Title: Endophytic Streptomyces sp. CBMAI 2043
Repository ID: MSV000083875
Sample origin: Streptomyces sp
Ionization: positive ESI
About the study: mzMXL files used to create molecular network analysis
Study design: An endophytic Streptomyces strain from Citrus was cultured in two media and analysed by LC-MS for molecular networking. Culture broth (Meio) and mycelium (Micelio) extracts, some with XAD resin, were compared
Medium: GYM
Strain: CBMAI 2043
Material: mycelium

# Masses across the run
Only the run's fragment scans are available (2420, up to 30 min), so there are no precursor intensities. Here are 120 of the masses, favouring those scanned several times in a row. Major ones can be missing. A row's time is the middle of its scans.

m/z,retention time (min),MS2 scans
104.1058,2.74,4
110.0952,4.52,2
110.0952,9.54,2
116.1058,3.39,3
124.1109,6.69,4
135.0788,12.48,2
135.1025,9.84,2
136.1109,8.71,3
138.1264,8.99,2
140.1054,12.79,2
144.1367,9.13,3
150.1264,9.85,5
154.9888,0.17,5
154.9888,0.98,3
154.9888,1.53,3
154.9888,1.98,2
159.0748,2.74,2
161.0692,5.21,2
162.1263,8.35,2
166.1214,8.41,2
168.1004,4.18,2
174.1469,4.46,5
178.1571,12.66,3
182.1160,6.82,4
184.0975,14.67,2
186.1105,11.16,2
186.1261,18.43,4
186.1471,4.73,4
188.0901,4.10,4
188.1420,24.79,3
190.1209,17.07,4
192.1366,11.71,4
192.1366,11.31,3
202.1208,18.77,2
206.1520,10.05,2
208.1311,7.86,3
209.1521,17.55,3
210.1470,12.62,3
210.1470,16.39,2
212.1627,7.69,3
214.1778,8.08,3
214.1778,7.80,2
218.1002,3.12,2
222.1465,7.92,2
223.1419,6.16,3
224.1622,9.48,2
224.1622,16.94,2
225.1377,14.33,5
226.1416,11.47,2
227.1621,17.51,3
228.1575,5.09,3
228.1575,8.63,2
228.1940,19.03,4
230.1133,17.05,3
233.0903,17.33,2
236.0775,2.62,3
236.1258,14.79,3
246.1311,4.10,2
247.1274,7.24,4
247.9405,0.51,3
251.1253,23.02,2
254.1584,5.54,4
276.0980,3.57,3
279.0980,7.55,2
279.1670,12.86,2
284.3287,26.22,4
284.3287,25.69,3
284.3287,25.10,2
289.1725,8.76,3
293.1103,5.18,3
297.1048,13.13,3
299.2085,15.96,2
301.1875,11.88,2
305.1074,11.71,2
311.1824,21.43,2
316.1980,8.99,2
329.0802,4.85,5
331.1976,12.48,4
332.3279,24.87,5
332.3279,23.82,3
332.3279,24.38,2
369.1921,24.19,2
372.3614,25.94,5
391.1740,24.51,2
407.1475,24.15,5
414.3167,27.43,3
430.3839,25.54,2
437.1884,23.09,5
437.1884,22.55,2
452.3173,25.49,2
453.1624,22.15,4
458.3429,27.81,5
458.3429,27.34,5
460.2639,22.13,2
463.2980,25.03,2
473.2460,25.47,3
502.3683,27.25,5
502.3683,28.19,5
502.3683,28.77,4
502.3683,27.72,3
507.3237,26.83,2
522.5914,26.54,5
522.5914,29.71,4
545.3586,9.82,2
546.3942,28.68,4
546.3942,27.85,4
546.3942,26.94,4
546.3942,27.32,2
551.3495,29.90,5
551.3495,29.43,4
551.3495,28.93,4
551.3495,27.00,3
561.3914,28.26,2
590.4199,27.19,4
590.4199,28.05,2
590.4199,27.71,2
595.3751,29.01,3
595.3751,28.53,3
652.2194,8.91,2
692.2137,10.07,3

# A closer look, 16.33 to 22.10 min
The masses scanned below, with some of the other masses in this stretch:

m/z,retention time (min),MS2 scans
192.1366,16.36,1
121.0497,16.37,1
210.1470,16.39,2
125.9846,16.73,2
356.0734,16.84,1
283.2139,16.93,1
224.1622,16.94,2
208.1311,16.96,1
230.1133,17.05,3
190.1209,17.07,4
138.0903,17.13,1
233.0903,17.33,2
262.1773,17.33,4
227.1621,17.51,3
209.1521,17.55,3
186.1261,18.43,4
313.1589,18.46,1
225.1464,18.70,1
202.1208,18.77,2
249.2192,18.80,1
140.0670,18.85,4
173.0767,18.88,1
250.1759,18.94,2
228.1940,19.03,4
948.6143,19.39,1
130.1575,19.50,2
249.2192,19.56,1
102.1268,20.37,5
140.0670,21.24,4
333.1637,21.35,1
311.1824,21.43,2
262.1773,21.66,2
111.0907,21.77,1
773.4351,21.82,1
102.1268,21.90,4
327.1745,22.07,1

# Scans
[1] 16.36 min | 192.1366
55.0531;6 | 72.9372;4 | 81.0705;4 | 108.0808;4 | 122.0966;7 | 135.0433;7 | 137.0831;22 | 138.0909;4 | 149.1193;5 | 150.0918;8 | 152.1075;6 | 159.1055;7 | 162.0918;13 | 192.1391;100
The ion is C12H18NO+.
Annotated peaks: 192.1391 precursor | 162.0918 C10H12NO+ (loss of C2H6) | 152.1075 C9H14NO+ (loss of C3H4) | 150.0918 C9H12NO+ (loss of C3H6) | 149.1193 C10H15N+• | 138.0909 C8H12NO+ (loss of C4H6) | 137.0831 C8H11NO+• | 122.0966 C8H12N+ (loss of C4H6O) | 108.0808 C7H10N+ (loss of C5H8O) | 81.0705 C6H9+ (loss of C6H9NO)

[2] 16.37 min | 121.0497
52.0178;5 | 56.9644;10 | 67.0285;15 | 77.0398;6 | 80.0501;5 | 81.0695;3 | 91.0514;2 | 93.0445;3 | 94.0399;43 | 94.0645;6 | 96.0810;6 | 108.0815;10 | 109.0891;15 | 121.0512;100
C5H5N4+; most likely C5H4N4 as [M+H]+. No structure assigned.
Chance of each structure for C5H4N4 [M+H]+: Purine, c1ncc2nc[nH]c2n1 (18%) | 1H-pyrrolo[2,3-d]imidazol-5-imine, N=C1C=c2[nH]cnc2=N1 (6%) | 2-(1H-azirin-2-yl)-1,3,5-triazine, C1=C(c2ncncn2)N1 (4%) | 2,4,7,8-tetrazabicyclo[4.2.1]nona-1(8),2,4,6(9)-tetraene, C1=NC=Nc2cc1[nH]n2 (4%) | something else (68%)
Annotated peaks: 121.0512 precursor | 94.0399 C4H4N3+ (loss of HCN) | 67.0285 C3H3N2+ (loss of C2H2N2) | 52.0178 C3H2N+ (loss of C2H3N3)

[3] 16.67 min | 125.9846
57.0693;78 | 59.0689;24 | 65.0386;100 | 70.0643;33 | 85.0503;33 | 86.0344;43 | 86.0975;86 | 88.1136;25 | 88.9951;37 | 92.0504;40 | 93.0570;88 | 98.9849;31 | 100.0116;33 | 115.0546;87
No confident match or formula.

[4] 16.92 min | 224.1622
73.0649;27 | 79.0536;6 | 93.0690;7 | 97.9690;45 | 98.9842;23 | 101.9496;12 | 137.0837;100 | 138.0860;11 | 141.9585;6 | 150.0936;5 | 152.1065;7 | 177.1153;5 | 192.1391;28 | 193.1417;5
C13H22NO2+; most likely C13H21NO2 as [M+H]+. No structure assigned.
Annotated peaks: 192.1391 C12H18NO+ (loss of CH4O) | 152.1065 C9H14NO+ (loss of C4H8O) | 137.0837 C8H11NO+• | 93.0690 C7H9+ (loss of C6H13NO2) | 79.0536 C6H7+ (loss of C7H15NO2) | 73.0649 C4H9O+ (loss of C9H13NO)

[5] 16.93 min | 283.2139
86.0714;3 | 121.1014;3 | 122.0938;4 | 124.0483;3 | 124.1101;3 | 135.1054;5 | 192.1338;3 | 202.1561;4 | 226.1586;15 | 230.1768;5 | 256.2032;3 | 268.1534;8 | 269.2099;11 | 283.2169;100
Small ions: 121.1014 C9H13+, 86.0714 C3H8N3+.

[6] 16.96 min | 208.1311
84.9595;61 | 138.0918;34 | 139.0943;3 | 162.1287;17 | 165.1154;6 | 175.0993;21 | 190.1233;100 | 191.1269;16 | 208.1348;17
The ion is C12H18NO2+.
Annotated peaks: 208.1348 precursor | 190.1233 C12H16NO+ (loss of H2O) | 175.0993 C11H13NO+• | 162.1287 C11H16N+ (loss of CH2O2) | 138.0918 C8H12NO+ (loss of C4H6O)

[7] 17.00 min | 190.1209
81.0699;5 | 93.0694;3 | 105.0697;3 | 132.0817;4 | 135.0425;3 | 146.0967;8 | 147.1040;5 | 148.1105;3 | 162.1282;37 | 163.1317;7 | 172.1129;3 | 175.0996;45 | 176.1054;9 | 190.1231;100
The ion is C12H16NO+.
Annotated peaks: 190.1231 precursor | 175.0996 C11H13NO+• | 172.1129 C12H14N+ (loss of H2O) | 162.1282 C11H16N+ (loss of CO) | 147.1040 C10H13N+• | 146.0967 C10H12N+ (loss of C2H4O) | 132.0817 C9H10N+ (loss of C3H6O) | 105.0697 C8H9+ (loss of C4H7NO) | 93.0694 C7H9+ (loss of C5H7NO) | 81.0699 C6H9+ (loss of C6H7NO)

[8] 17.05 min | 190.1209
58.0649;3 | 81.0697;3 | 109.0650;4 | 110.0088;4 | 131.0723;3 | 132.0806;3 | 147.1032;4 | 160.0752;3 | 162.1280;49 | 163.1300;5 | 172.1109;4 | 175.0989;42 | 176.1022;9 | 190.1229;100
The ion is C12H16NO+.
Annotated peaks: 190.1229 precursor | 175.0989 C11H13NO+• | 162.1280 C11H16N+ (loss of CO) | 160.0752 C10H10NO+ (loss of C2H6) | 132.0806 C9H10N+ (loss of C3H6O) | 109.0650 C7H9O+ (loss of C5H7N) | 81.0697 C6H9+ (loss of C6H7NO) | 58.0649 C3H8N+ (loss of C9H8O)

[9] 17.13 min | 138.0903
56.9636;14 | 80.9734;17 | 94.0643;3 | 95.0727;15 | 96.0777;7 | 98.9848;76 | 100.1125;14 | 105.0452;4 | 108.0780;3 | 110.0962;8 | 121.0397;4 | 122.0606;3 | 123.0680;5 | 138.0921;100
Ion formula probably C8H12NO+. Some main peaks are unassigned, so the spectrum may be mixed.

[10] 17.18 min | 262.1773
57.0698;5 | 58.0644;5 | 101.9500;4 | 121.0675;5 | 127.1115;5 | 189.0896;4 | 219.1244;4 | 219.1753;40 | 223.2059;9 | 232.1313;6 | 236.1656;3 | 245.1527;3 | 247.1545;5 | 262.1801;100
The ion is C16H24NO2+.
Annotated peaks: 262.1801 precursor | 245.1527 C16H21O2+ (loss of NH3) | 236.1656 C14H22NO2+ (loss of C2H2) | 219.1753 C15H23O+ (loss of HNCO) | 127.1115 C8H15O+ (loss of C8H9NO) | 58.0644 C3H8N+ | 57.0698 C4H9+

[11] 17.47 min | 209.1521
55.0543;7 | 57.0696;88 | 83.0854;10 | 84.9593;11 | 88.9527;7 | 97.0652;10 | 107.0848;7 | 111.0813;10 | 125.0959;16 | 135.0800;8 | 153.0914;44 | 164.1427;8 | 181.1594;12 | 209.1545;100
The ion is C13H21O2+.
Annotated peaks: 209.1545 precursor | 181.1594 C12H21O+ (loss of CO) | 153.0914 C9H13O2+ (loss of C4H8) | 135.0800 C9H11O+ (loss of C4H10O) | 125.0959 C8H13O+ (loss of C5H8O) | 111.0813 C7H11O+ (loss of C6H10O) | 107.0848 C8H11+ (loss of C5H10O2) | 97.0652 C6H9O+ (loss of C7H12O) | 83.0854 C6H11+ (loss of C7H10O2) | 57.0696 C4H9+ (loss of C9H12O2) | 55.0543 C4H7+ (loss of C9H14O2)

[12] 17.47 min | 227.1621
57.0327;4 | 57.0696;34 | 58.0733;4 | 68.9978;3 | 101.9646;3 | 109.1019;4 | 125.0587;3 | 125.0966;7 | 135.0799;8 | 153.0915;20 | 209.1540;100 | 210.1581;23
The ion is C13H23O3+.
Annotated peaks: 209.1540 C13H21O2+ (loss of H2O) | 153.0915 C9H13O2+ (loss of C4H10O) | 125.0966 C8H13O+ (loss of C5H10O2) | 109.1019 C8H13+ (loss of C5H10O3) | 57.0696 C4H9+ (loss of C9H14O3)

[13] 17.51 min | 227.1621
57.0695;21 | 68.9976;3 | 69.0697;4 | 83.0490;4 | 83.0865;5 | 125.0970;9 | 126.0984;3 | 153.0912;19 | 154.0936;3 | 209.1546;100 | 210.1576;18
The ion is C13H23O3+.
Annotated peaks: 209.1546 C13H21O2+ (loss of H2O) | 153.0912 C9H13O2+ (loss of C4H10O) | 125.0970 C8H13O+ (loss of C5H10O2) | 83.0865 C6H11+ (loss of C7H12O3) | 57.0695 C4H9+ (loss of C9H14O3)

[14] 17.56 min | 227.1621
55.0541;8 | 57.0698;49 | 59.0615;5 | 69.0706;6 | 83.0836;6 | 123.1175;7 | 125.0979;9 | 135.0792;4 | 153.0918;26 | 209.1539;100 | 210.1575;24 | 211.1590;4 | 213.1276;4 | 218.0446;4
C13H23O3+; most likely C13H22O3 as [M+H]+. No structure assigned.
Annotated peaks: 209.1539 C13H21O2+ (loss of H2O) | 153.0918 C9H13O2+ (loss of C4H10O) | 123.1175 C9H15+ (loss of C4H8O3) | 69.0706 C5H9+ (loss of C8H14O3) | 57.0698 C4H9+ (loss of C9H14O3) | 55.0541 C4H7+ (loss of C9H16O3)

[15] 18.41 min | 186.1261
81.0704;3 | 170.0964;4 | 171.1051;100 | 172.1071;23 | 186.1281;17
The ion is C13H16N+.
Annotated peaks: 186.1281 precursor | 171.1051 C12H13N+•

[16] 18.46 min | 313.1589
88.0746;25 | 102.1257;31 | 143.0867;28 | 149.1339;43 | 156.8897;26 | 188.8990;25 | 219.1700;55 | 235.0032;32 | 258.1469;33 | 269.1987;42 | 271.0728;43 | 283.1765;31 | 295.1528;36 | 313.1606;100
Unassigned.

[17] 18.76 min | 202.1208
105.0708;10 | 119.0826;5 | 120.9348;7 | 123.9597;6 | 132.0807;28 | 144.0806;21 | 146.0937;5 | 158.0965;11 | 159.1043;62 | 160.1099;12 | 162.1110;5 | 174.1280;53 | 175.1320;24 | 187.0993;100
The ion is C13H16NO+.
Annotated peaks: 187.0993 C12H13NO+• | 174.1280 C12H16N+ (loss of CO) | 159.1043 C11H13N+• | 158.0965 C11H12N+ (loss of C2H4O) | 144.0806 C10H10N+ (loss of C3H6O) | 132.0807 C9H10N+ (loss of C4H6O) | 105.0708 C8H9+ (loss of C5H7NO)

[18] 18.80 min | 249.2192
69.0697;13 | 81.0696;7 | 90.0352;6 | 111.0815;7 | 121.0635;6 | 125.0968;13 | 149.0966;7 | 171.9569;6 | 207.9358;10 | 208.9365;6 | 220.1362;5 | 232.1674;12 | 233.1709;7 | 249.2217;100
Ion formula probably C17H29O+.

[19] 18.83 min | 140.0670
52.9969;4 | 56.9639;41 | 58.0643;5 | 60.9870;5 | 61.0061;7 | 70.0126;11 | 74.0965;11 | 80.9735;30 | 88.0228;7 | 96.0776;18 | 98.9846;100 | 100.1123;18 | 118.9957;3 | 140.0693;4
Ion formula probably C5H11NNaO2+. This spectrum alone may not be enough to confirm it. Some main peaks are unassigned, so the spectrum may be mixed.

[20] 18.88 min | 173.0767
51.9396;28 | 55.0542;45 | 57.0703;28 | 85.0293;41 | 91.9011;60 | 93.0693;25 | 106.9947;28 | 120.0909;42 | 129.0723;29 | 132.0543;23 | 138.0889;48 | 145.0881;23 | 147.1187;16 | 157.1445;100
Small ions: 57.0703 C4H9+.

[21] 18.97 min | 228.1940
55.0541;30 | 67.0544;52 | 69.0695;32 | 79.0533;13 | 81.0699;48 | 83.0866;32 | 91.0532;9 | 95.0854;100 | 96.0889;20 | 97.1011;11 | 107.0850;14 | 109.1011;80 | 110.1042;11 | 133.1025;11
The ion is C13H26NO2+.
Annotated peaks: 109.1011 C8H13+ (loss of C5H13NO2) | 107.0850 C8H11+ | 97.1011 C7H13+ (loss of C6H13NO2) | 95.0854 C7H11+ (loss of C6H15NO2) | 81.0699 C6H9+ (loss of C7H17NO2) | 79.0533 C6H7+ | 69.0695 C5H9+ (loss of C8H17NO2) | 67.0544 C5H7+ (loss of C8H19NO2) | 55.0541 C4H7+ (loss of C9H19NO2)

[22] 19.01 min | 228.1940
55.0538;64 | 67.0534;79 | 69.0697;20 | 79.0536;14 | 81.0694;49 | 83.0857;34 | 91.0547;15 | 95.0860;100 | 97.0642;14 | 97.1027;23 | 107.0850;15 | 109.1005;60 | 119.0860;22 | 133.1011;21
The ion is C13H26NO2+.
Annotated peaks: 133.1011 C10H13+ | 119.0860 C9H11+ | 109.1005 C8H13+ (loss of C5H13NO2) | 107.0850 C8H11+ | 97.0642 C6H9O+ (loss of C7H17NO) | 95.0860 C7H11+ (loss of C6H15NO2) | 91.0547 C7H7+ | 83.0857 C6H11+ (loss of C7H15NO2) | 81.0694 C6H9+ (loss of C7H17NO2) | 79.0536 C6H7+ | 69.0697 C5H9+ (loss of C8H17NO2) | 67.0534 C5H7+ (loss of C8H19NO2) | 55.0538 C4H7+ (loss of C9H19NO2)

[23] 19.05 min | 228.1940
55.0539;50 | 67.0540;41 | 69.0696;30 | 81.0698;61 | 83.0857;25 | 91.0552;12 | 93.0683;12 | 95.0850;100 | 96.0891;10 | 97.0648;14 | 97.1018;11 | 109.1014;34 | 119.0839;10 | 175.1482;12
The ion is C13H26NO2+.
Annotated peaks: 175.1482 C13H19+ (loss of 2 H2O + NH3) | 109.1014 C8H13+ (loss of C5H13NO2) | 97.1018 C7H13+ (loss of C6H13NO2) | 97.0648 C6H9O+ (loss of C7H17NO) | 95.0850 C7H11+ (loss of C6H15NO2) | 91.0552 C7H7+ | 83.0857 C6H11+ (loss of C7H15NO2) | 81.0698 C6H9+ (loss of C7H17NO2) | 69.0696 C5H9+ (loss of C8H17NO2) | 67.0540 C5H7+ (loss of C8H19NO2) | 55.0539 C4H7+ (loss of C9H19NO2)

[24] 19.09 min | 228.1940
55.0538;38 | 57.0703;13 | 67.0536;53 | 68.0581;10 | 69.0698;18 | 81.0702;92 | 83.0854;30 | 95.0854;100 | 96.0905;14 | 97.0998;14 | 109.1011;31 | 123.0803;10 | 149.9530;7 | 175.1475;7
The ion is C13H26NO2+.
Annotated peaks: 175.1475 C13H19+ (loss of 2 H2O + NH3) | 123.0803 C8H11O+ | 109.1011 C8H13+ (loss of C5H13NO2) | 95.0854 C7H11+ (loss of C6H15NO2) | 83.0854 C6H11+ (loss of C7H15NO2) | 81.0702 C6H9+ (loss of C7H17NO2) | 69.0698 C5H9+ (loss of C8H17NO2) | 67.0536 C5H7+ (loss of C8H19NO2) | 57.0703 C4H9+ (loss of C9H17NO2) | 55.0538 C4H7+ (loss of C9H19NO2)

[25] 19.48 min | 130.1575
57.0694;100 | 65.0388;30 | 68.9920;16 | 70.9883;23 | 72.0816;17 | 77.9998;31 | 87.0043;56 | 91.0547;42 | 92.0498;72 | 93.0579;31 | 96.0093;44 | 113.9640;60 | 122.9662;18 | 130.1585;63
Ion formula probably C8H20N+. Some main peaks are unassigned, so the spectrum may be mixed.

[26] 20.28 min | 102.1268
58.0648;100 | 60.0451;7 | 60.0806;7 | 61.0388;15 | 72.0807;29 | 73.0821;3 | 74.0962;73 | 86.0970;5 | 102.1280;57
C6H16N+; most likely C6H15N as [M+H]+. No structure assigned. Likely class: Organonitrogen compounds.
Chance of each structure for C6H15N [M+H]+: Triethylamine, CCN(CC)CC (46%) | something else (54%)
Annotated peaks: 102.1280 precursor | 86.0970 C5H12N+ (loss of CH4) | 74.0962 C4H12N+ (loss of C2H4) | 72.0807 C4H10N+ (loss of C2H6) | 60.0806 C3H10N+ (loss of C3H6) | 58.0648 C3H8N+ (loss of C3H8)

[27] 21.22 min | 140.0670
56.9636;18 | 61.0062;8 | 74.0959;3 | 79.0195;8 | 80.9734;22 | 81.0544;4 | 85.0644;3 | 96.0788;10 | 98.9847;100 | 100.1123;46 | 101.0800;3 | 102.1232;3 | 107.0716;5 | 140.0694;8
Losses from the precursor: CO2 to 96.0788.

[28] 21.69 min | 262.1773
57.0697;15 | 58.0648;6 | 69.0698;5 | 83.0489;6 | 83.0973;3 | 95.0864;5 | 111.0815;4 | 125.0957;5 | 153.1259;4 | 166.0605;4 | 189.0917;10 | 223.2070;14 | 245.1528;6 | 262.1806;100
The ion is C16H24NO2+.
Annotated peaks: 262.1806 precursor | 245.1528 C16H21O2+ (loss of NH3) | 189.0917 C12H13O2+ (loss of C4H11N) | 125.0957 C8H13O+ (loss of C8H11NO) | 111.0815 C7H11O+ (loss of C9H13NO) | 95.0864 C7H11+ (loss of C9H13NO2) | 83.0489 C5H7O+ (loss of C11H17NO) | 69.0698 C5H9+ (loss of C11H15NO2) | 58.0648 C3H8N+ | 57.0697 C4H9+

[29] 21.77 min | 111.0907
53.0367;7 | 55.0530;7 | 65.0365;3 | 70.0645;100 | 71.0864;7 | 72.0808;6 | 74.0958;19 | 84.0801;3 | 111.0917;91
The ion is C6H11N2+.
Annotated peaks: 111.0917 precursor | 72.0808 C4H10N+ (loss of C2HN) | 71.0864 C5H11+ (loss of CN2) | 70.0645 C4H8N+ (loss of C2H3N)

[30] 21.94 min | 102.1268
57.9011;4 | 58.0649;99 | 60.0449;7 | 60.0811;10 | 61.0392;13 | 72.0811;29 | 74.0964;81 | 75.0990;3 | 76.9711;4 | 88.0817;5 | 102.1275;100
C6H16N+; most likely C6H15N as [M+H]+. No structure assigned. Likely class: Organonitrogen compounds.
Chance of each structure for C6H15N [M+H]+: Triethylamine, CCN(CC)CC (54%) | something else (46%)
Annotated peaks: 102.1275 precursor | 74.0964 C4H12N+ (loss of C2H4) | 72.0811 C4H10N+ (loss of C2H6) | 60.0811 C3H10N+ (loss of C3H6) | 58.0649 C3H8N+ (loss of C3H8)

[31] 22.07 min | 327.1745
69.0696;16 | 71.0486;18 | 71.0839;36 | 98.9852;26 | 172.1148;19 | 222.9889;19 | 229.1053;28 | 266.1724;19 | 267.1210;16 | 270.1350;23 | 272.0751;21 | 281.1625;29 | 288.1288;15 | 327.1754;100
Small ions: 69.0696 C5H9+.

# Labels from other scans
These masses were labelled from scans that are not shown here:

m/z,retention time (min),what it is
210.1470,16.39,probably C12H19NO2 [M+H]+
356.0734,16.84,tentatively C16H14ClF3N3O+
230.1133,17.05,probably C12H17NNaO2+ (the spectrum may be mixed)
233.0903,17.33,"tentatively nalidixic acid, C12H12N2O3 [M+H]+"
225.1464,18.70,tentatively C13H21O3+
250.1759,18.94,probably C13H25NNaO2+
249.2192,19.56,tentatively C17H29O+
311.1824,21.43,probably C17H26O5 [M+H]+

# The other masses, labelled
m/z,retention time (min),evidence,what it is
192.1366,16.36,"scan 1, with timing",probably [M+H-H2O]+ of the molecule that gives 210.1470 (C12H19NO2)
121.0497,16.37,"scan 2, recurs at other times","probably C5H4N4 [M+H]+ (perhaps background, or a peak's tail)"
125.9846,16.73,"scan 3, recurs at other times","unknown (perhaps background, or a peak's tail)"
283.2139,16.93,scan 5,unknown
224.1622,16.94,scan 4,probably C13H21NO2 [M+H]+
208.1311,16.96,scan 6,C12H18NO2+
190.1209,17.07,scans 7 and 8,C12H16NO+
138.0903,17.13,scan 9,tentatively C8H12NO+ (the spectrum may be mixed)
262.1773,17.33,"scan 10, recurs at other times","C16H24NO2+ (perhaps background, or a peak's tail)"
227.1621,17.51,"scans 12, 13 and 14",probably C13H22O3 [M+H]+
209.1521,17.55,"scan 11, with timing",probably [M+H-H2O]+ of the molecule that gives 227.1621 (C13H22O3)
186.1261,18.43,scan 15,C13H16N+
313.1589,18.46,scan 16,unknown
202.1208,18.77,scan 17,C13H16NO+
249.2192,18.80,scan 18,tentatively C17H29O+
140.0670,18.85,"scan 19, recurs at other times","tentatively C5H11NNaO2+ (the spectrum may be mixed) (perhaps background, or a peak's tail)"
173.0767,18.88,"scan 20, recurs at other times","unknown (perhaps background, or a peak's tail)"
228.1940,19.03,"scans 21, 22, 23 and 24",C13H26NO2+
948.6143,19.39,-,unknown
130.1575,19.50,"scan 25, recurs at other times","tentatively C8H20N+ (the spectrum may be mixed) (perhaps background, or a peak's tail)"
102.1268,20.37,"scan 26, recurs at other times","probably C6H15N [M+H]+ (perhaps background, or a peak's tail)"
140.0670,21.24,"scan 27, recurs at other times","unknown (perhaps background, or a peak's tail)"
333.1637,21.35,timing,probably [M+Na]+ of the molecule that gives 311.1824 (C17H26O5)
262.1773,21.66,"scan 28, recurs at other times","C16H24NO2+ (perhaps background, or a peak's tail)"
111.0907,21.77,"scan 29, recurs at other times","C6H11N2+ (perhaps background, or a peak's tail)"
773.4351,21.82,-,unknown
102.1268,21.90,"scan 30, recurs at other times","probably C6H15N [M+H]+ (perhaps background, or a peak's tail)"
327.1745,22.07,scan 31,unknown

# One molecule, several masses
- At 16.39 min, 2 masses probably come from one molecule, C12H19NO2: 210.1470 [M+H]+ and 192.1366 [M+H-H2O]+.
- At 17.51 min, 2 masses probably come from one molecule, C13H22O3: 227.1621 [M+H]+ and 209.1521 [M+H-H2O]+.
- At 21.43 min, 2 masses probably come from one molecule, C17H26O5: 311.1824 [M+H]+ and 333.1637 [M+Na]+.